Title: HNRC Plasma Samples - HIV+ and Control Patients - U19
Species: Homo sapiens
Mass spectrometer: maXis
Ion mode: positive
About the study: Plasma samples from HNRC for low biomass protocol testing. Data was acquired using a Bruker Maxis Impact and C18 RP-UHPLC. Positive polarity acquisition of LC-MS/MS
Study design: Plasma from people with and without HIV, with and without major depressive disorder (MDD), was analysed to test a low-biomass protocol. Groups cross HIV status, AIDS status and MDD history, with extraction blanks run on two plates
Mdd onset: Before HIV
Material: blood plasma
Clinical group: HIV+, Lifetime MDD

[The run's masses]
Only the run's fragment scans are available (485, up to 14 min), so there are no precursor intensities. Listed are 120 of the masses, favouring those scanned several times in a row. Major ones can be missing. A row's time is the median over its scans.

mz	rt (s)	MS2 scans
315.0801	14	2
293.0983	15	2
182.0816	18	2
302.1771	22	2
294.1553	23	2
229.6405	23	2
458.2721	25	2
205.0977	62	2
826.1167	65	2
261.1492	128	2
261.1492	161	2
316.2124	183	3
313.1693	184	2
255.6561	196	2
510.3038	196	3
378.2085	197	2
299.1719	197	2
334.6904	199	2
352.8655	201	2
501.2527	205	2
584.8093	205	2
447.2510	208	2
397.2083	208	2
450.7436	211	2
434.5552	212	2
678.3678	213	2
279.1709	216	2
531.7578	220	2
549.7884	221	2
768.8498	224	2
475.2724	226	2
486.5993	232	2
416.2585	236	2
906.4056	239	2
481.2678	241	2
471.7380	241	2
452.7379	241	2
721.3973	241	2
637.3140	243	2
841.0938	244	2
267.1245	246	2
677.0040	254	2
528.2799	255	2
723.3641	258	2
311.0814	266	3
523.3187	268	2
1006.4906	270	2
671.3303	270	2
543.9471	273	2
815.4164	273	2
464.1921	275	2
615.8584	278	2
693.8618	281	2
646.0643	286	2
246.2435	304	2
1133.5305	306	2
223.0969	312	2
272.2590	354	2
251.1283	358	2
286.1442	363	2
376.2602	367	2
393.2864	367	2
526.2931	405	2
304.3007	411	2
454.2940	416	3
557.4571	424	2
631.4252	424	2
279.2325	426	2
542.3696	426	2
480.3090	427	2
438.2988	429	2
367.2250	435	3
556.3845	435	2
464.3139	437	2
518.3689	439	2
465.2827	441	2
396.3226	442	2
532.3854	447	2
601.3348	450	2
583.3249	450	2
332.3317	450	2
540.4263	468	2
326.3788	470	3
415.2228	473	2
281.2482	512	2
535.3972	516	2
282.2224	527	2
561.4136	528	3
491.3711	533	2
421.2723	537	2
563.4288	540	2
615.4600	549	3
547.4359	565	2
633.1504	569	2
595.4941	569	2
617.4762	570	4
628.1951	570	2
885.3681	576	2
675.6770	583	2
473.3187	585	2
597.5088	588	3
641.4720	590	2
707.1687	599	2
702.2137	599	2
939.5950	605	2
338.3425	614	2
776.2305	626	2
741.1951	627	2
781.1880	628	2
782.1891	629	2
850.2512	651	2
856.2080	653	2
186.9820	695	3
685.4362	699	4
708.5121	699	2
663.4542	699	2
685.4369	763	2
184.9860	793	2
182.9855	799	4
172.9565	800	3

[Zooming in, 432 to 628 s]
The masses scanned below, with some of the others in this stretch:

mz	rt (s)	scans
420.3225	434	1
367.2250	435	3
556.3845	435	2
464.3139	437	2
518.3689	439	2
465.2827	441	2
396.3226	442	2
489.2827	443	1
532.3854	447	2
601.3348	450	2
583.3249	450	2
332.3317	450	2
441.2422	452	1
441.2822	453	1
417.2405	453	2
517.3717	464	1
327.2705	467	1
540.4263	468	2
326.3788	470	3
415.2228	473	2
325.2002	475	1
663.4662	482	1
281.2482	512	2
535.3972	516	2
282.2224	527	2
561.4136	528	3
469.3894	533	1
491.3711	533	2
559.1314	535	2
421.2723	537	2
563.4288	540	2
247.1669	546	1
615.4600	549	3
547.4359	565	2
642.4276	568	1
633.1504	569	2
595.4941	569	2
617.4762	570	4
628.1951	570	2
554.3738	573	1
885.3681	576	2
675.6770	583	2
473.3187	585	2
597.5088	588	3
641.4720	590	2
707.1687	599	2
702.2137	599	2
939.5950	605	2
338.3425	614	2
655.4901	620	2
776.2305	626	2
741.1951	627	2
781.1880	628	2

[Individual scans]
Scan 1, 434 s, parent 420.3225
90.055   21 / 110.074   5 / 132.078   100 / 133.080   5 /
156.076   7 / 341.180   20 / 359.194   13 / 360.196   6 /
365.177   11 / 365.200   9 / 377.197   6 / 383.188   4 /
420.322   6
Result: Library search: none. Formula candidates: C24H42N3O3+ 0.12. By mass alone: 90.055 C3H8NO2+.

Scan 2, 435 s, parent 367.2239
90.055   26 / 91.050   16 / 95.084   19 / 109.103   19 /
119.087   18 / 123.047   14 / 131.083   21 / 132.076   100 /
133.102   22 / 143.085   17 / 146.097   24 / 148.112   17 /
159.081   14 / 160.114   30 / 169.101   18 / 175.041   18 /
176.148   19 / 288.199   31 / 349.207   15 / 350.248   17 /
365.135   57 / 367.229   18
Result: Best ion formula, uncertain: C22H32NaO3+. This scan alone may not settle the call. Some main peaks are unassigned, so the spectrum may be mixed.

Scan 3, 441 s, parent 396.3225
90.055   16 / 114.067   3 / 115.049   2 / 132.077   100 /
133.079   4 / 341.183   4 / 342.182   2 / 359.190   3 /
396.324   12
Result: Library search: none. Formula candidates: C22H42N3O3+ 0.39. By mass alone: 90.055 C3H8NO2+.

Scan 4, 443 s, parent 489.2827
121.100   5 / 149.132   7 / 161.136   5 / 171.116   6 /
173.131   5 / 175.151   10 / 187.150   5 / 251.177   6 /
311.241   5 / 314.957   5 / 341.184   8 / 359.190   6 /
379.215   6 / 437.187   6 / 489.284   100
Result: Best ion formula, uncertain: C26H42NaO7+.

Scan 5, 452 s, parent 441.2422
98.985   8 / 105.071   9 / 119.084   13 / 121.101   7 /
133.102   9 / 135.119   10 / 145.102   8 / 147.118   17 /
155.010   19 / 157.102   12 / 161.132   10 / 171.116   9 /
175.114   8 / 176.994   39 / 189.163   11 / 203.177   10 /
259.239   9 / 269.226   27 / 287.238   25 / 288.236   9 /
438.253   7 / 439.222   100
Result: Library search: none. No confident formula. By mass alone: 161.132 C12H17+, 157.102 C12H13+, 147.118 C11H15+, 145.102 C11H13+, 133.102 C10H13+, 121.101 C9H13+.

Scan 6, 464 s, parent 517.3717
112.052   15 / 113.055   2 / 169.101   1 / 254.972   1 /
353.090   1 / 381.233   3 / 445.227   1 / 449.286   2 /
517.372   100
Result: C26H54NaO8+; most likely C26H54O8 as [M+Na]+. No structure assigned. Likely class: Organooxygen compounds. Another ion of the same compound would help confirm this.
Peak assignments:
- m/z 169.101 C13H13+
- m/z 517.372 precursor

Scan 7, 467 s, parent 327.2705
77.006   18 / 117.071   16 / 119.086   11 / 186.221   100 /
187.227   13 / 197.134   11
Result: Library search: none. No confident formula. By mass alone: 119.086 C9H11+, 117.071 C9H9+.

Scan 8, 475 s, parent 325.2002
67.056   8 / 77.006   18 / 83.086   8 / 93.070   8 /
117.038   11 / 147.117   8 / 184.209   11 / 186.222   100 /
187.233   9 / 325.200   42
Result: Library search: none. No confident formula. By mass alone: 147.117 C11H15+, 93.070 C7H9+, 83.086 C6H11+.

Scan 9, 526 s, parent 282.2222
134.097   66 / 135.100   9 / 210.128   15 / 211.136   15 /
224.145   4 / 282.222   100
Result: [M+H]+ of C20H27N; best candidate, uncertain: N-phenyl-4-(2,4,4-trimethylpentan-2-yl)aniline, CC(C)(C)CC(C)(C)c1ccc(Nc2ccccc2)cc1. Likely class: Benzene and substituted derivatives.
Candidates for C20H27N [M+H]+, with the chance of each:
- N-phenyl-4-(2,4,4-trimethylpentan-2-yl)aniline, CC(C)(C)CC(C)(C)c1ccc(Nc2ccccc2)cc1: 0.58
- DBDPA, CC(C)(C)c1ccc(Nc2ccc(C(C)(C)C)cc2)cc1: 0.10
- 4-(2-methylheptan-2-yl)-N-phenylaniline, CCCCCC(C)(C)c1ccc(Nc2ccccc2)cc1: 0.06
- something else: 0.26
Peak assignments:
- m/z 134.097 C9H12N+
- m/z 210.128 C15H16N+ (C5H12 lost)
- m/z 211.136 C15H17N+•
- m/z 224.145 C16H18N+ (C4H10 lost)
- m/z 282.222 precursor

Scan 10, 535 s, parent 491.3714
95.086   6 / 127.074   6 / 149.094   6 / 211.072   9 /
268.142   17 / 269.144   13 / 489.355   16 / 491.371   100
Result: Best ion formula, uncertain: C28H52NaO5+. This scan alone may not settle the call.

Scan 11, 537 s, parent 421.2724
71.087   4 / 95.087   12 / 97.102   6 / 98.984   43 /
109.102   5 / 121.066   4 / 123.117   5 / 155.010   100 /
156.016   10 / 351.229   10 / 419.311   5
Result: C21H42O6P+; most likely C21H41O6P as [M+H]+. No structure assigned.
Peak assignments:
- m/z 71.087 C5H11+
- m/z 95.087 C7H11+
- m/z 97.102 C7H13+
- m/z 98.984 H4O4P+
- m/z 109.102 C8H13+
- m/z 121.066 C8H9O+
- m/z 123.117 C9H15+
- m/z 155.010 C3H8O5P+

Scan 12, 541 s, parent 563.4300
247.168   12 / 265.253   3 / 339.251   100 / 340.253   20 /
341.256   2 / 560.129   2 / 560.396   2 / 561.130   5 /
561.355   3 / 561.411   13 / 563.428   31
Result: C32H60NaO6+; most likely C32H60O6 as [M+Na]+. No structure assigned. This scan alone may not settle the call.
Peak assignments:
- m/z 247.168 C14H24NaO2+
- m/z 339.251 C18H36NaO4+
- m/z 563.428 precursor

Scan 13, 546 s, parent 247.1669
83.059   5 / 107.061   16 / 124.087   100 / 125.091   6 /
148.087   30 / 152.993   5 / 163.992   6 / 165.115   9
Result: Best ion formula, uncertain: C12H19N6+.
Peak assignments:
- m/z 107.061 C6H7N2+
- m/z 124.087 C6H10N3+
- m/z 148.087 C8H10N3+ (C4H9N3 lost)
- m/z 165.115 C8H13N4+ (C4H6N2 lost)

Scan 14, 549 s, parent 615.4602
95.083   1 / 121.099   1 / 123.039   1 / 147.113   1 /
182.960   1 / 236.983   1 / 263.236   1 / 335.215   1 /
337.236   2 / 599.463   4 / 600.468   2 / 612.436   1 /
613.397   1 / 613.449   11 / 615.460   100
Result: Best ion formula, uncertain: C36H64NaO6+. This scan alone may not settle the call.

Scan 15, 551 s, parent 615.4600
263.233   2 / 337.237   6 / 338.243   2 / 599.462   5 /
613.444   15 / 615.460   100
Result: Best ion formula, uncertain: C36H64NaO6+.

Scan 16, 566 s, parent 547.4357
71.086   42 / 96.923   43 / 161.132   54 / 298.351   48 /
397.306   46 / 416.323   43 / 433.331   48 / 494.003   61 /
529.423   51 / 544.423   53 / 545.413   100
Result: Best ion formula, uncertain: C34H59O5+. This scan alone may not settle the call. Some main peaks are unassigned, so the spectrum may be mixed.

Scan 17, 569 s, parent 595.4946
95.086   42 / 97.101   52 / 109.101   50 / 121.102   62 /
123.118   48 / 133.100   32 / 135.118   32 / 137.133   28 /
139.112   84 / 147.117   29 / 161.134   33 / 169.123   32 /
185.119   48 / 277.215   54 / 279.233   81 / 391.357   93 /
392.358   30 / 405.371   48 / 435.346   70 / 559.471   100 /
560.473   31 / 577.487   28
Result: C36H67O6+; most likely C36H66O6 as [M+H]+. No structure assigned.
Candidates for C36H66O6 [M+H]+, with the chance of each:
- 13,24-dioxohexatriacontanedioic acid, O=C(O)CCCCCCCCCCCC(=O)CCCCCCCCCCC(=O)CCCCCCCCCCCC(=O)O: 0.04
- CCCCCCC(O)CC=CCCCCCCC(C(=O)O)C(=CCCCCCCCCO)CCCCCCCC(=O)O: 0.03
- something else: 0.93
Peak assignments:
- m/z 95.086 C7H11+
- m/z 97.101 C7H13+
- m/z 109.101 C8H13+
- m/z 121.102 C9H13+
- m/z 123.118 C9H15+
- m/z 135.118 C10H15+
- m/z 137.133 C10H17+
- m/z 139.112 C9H15O+
- m/z 147.117 C11H15+
- m/z 169.123 C10H17O2+
- m/z 279.233 C18H31O2+
- m/z 391.357 C26H47O2+
- m/z 577.487 C36H65O5+ (H2O lost)

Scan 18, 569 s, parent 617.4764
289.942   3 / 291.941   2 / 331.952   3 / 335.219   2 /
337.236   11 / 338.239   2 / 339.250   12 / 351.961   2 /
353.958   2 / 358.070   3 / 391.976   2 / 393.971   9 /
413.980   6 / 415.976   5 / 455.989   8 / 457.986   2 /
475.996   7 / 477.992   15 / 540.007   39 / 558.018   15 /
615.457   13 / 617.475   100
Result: Comes out with scan 17, and together they fit one molecule, C36H66O6, as [M+H]+ there and [M+Na]+ here. So this ion is probably C36H66NaO6+.

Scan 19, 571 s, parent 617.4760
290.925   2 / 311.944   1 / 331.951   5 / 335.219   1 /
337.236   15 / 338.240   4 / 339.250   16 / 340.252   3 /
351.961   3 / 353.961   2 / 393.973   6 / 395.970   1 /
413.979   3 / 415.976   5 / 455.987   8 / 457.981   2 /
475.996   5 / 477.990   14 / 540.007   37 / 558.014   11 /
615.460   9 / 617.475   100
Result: Appears at about the same time as scan 17, and the two masses fit one molecule, C36H66O6, as [M+H]+ there and [M+Na]+ here. That would make the ion C36H66NaO6+.

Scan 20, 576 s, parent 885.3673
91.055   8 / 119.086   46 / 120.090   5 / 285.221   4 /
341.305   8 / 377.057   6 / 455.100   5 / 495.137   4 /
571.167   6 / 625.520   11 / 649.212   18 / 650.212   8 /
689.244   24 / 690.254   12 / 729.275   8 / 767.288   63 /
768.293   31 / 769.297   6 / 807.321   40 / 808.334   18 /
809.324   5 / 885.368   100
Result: [M+H]+ of C53H58O8P2; best candidate, uncertain: CC(C)(c1ccccc1)c1ccc(OP2(=O)OCC3(CO2)COP(=O)(Oc2ccc(C(C)(C)c4ccccc4)cc2C(C)(C)c2ccccc2)OC3)c(C(C)(C)c2ccccc2)c1.
Candidates for C53H58O8P2 [M+H]+, with the chance of each:
- CC(C)(c1ccccc1)c1ccc(OP2(=O)OCC3(CO2)COP(=O)(Oc2ccc(C(C)(C)c4ccccc4)cc2C(C)(C)c2ccccc2)OC3)c(C(C)(C)c2ccccc2)c1: 0.54
- something else: 0.46
Peak assignments:
- m/z 91.055 C7H7+
- m/z 119.086 C9H11+
- m/z 285.221 C20H29O+
- m/z 341.305 C21H41O3+
- m/z 495.137 C30H24O5P+
- m/z 649.212 C35H39O8P2+
- m/z 689.244 C38H43O8P2+
- m/z 729.275 C41H47O8P2+
- m/z 767.288 C51H45O3P2+
- m/z 807.321 C47H53O8P2+ (C6H6 lost)
- m/z 808.334 C47H54O8P2+•
- m/z 885.368 precursor

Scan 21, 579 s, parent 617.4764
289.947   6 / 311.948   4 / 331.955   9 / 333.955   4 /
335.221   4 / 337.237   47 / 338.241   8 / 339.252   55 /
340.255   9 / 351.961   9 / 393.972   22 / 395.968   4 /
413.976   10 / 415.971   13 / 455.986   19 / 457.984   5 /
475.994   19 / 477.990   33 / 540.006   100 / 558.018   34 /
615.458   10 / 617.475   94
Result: Elutes with scan 17, and together they fit one molecule, C36H66O6, as [M+H]+ there and [M+Na]+ here. That would make the ion C36H66NaO6+.

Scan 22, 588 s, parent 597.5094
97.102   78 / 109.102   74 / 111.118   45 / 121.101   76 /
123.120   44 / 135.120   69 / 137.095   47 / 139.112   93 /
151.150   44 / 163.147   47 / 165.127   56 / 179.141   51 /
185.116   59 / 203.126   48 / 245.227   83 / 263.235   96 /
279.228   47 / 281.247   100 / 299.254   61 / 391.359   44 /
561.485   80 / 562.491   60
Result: Best ion formula, uncertain: C36H69O6+. This scan alone may not settle the call.

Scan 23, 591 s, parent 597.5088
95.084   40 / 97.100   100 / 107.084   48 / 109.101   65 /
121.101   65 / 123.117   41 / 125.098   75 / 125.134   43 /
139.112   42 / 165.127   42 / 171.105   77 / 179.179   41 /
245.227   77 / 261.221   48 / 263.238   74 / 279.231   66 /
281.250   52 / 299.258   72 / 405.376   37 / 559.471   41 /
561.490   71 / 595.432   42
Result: Best ion formula, uncertain: C36H69O6+. This scan alone may not settle the call.

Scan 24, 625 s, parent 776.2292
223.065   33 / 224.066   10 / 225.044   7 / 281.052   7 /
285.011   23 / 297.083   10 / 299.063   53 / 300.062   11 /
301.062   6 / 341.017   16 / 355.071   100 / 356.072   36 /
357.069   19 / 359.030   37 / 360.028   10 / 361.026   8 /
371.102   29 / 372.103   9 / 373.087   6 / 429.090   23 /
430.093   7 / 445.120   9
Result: Reads as siloxane background ion.

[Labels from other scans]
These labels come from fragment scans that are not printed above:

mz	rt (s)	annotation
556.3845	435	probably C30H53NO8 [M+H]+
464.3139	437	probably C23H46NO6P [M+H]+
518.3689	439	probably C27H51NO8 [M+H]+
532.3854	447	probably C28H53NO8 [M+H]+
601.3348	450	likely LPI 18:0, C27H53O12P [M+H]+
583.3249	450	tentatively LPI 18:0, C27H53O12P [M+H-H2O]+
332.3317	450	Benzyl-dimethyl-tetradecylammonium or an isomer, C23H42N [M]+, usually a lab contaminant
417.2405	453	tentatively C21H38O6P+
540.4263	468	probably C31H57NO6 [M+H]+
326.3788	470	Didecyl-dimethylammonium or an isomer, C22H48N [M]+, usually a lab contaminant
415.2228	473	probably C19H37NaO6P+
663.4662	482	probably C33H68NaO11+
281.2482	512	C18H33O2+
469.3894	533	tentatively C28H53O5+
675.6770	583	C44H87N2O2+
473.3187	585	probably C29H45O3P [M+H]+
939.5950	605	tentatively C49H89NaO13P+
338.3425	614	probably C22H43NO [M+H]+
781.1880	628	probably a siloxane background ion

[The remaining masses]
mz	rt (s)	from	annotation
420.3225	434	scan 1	unknown
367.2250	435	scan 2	tentatively C22H32NaO3+ (the spectrum may be mixed)
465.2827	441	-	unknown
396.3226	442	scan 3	unknown
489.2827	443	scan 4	tentatively C26H42NaO7+
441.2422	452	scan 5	unknown
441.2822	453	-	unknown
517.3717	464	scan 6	probably C26H54O8 [M+Na]+
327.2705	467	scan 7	unknown
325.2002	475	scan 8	unknown
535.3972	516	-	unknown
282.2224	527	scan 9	tentatively N-phenyl-4-(2,4,4-trimethylpentan-2-yl)aniline, C20H27N [M+H]+, usually a lab contaminant
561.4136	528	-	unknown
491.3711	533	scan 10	tentatively C28H52NaO5+
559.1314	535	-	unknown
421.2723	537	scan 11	probably C21H41O6P [M+H]+
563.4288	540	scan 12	probably C32H60O6 [M+Na]+
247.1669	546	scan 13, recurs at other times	tentatively C12H19N6+ (perhaps background, or a peak's tail)
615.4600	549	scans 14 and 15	tentatively C36H64NaO6+
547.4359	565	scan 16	tentatively C34H59O5+ (the spectrum may be mixed)
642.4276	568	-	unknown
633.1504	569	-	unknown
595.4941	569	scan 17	probably C36H66O6 [M+H]+
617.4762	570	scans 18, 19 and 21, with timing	probably [M+Na]+ of the molecule that gives 595.4941 (C36H66O6)
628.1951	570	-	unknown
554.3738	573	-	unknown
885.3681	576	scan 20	tentatively CC(C)(c1ccccc1)c1ccc(OP2(=O)OCC3(CO2)COP(=O)(Oc2ccc(C(C)(C)c4ccccc4)cc2C(C)(C)c2ccccc2)OC3)c(C(C)(C)c2ccccc2)c1, C53H58O8P2 [M+H]+, usually a lab contaminant
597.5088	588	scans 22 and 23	tentatively C36H69O6+
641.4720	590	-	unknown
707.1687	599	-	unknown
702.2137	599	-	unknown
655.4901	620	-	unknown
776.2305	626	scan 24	probably a siloxane background ion
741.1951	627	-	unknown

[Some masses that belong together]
- At 569 s, 2 masses probably come from one molecule, C36H66O6: 595.4941 [M+H]+ and 617.4762 [M+Na]+.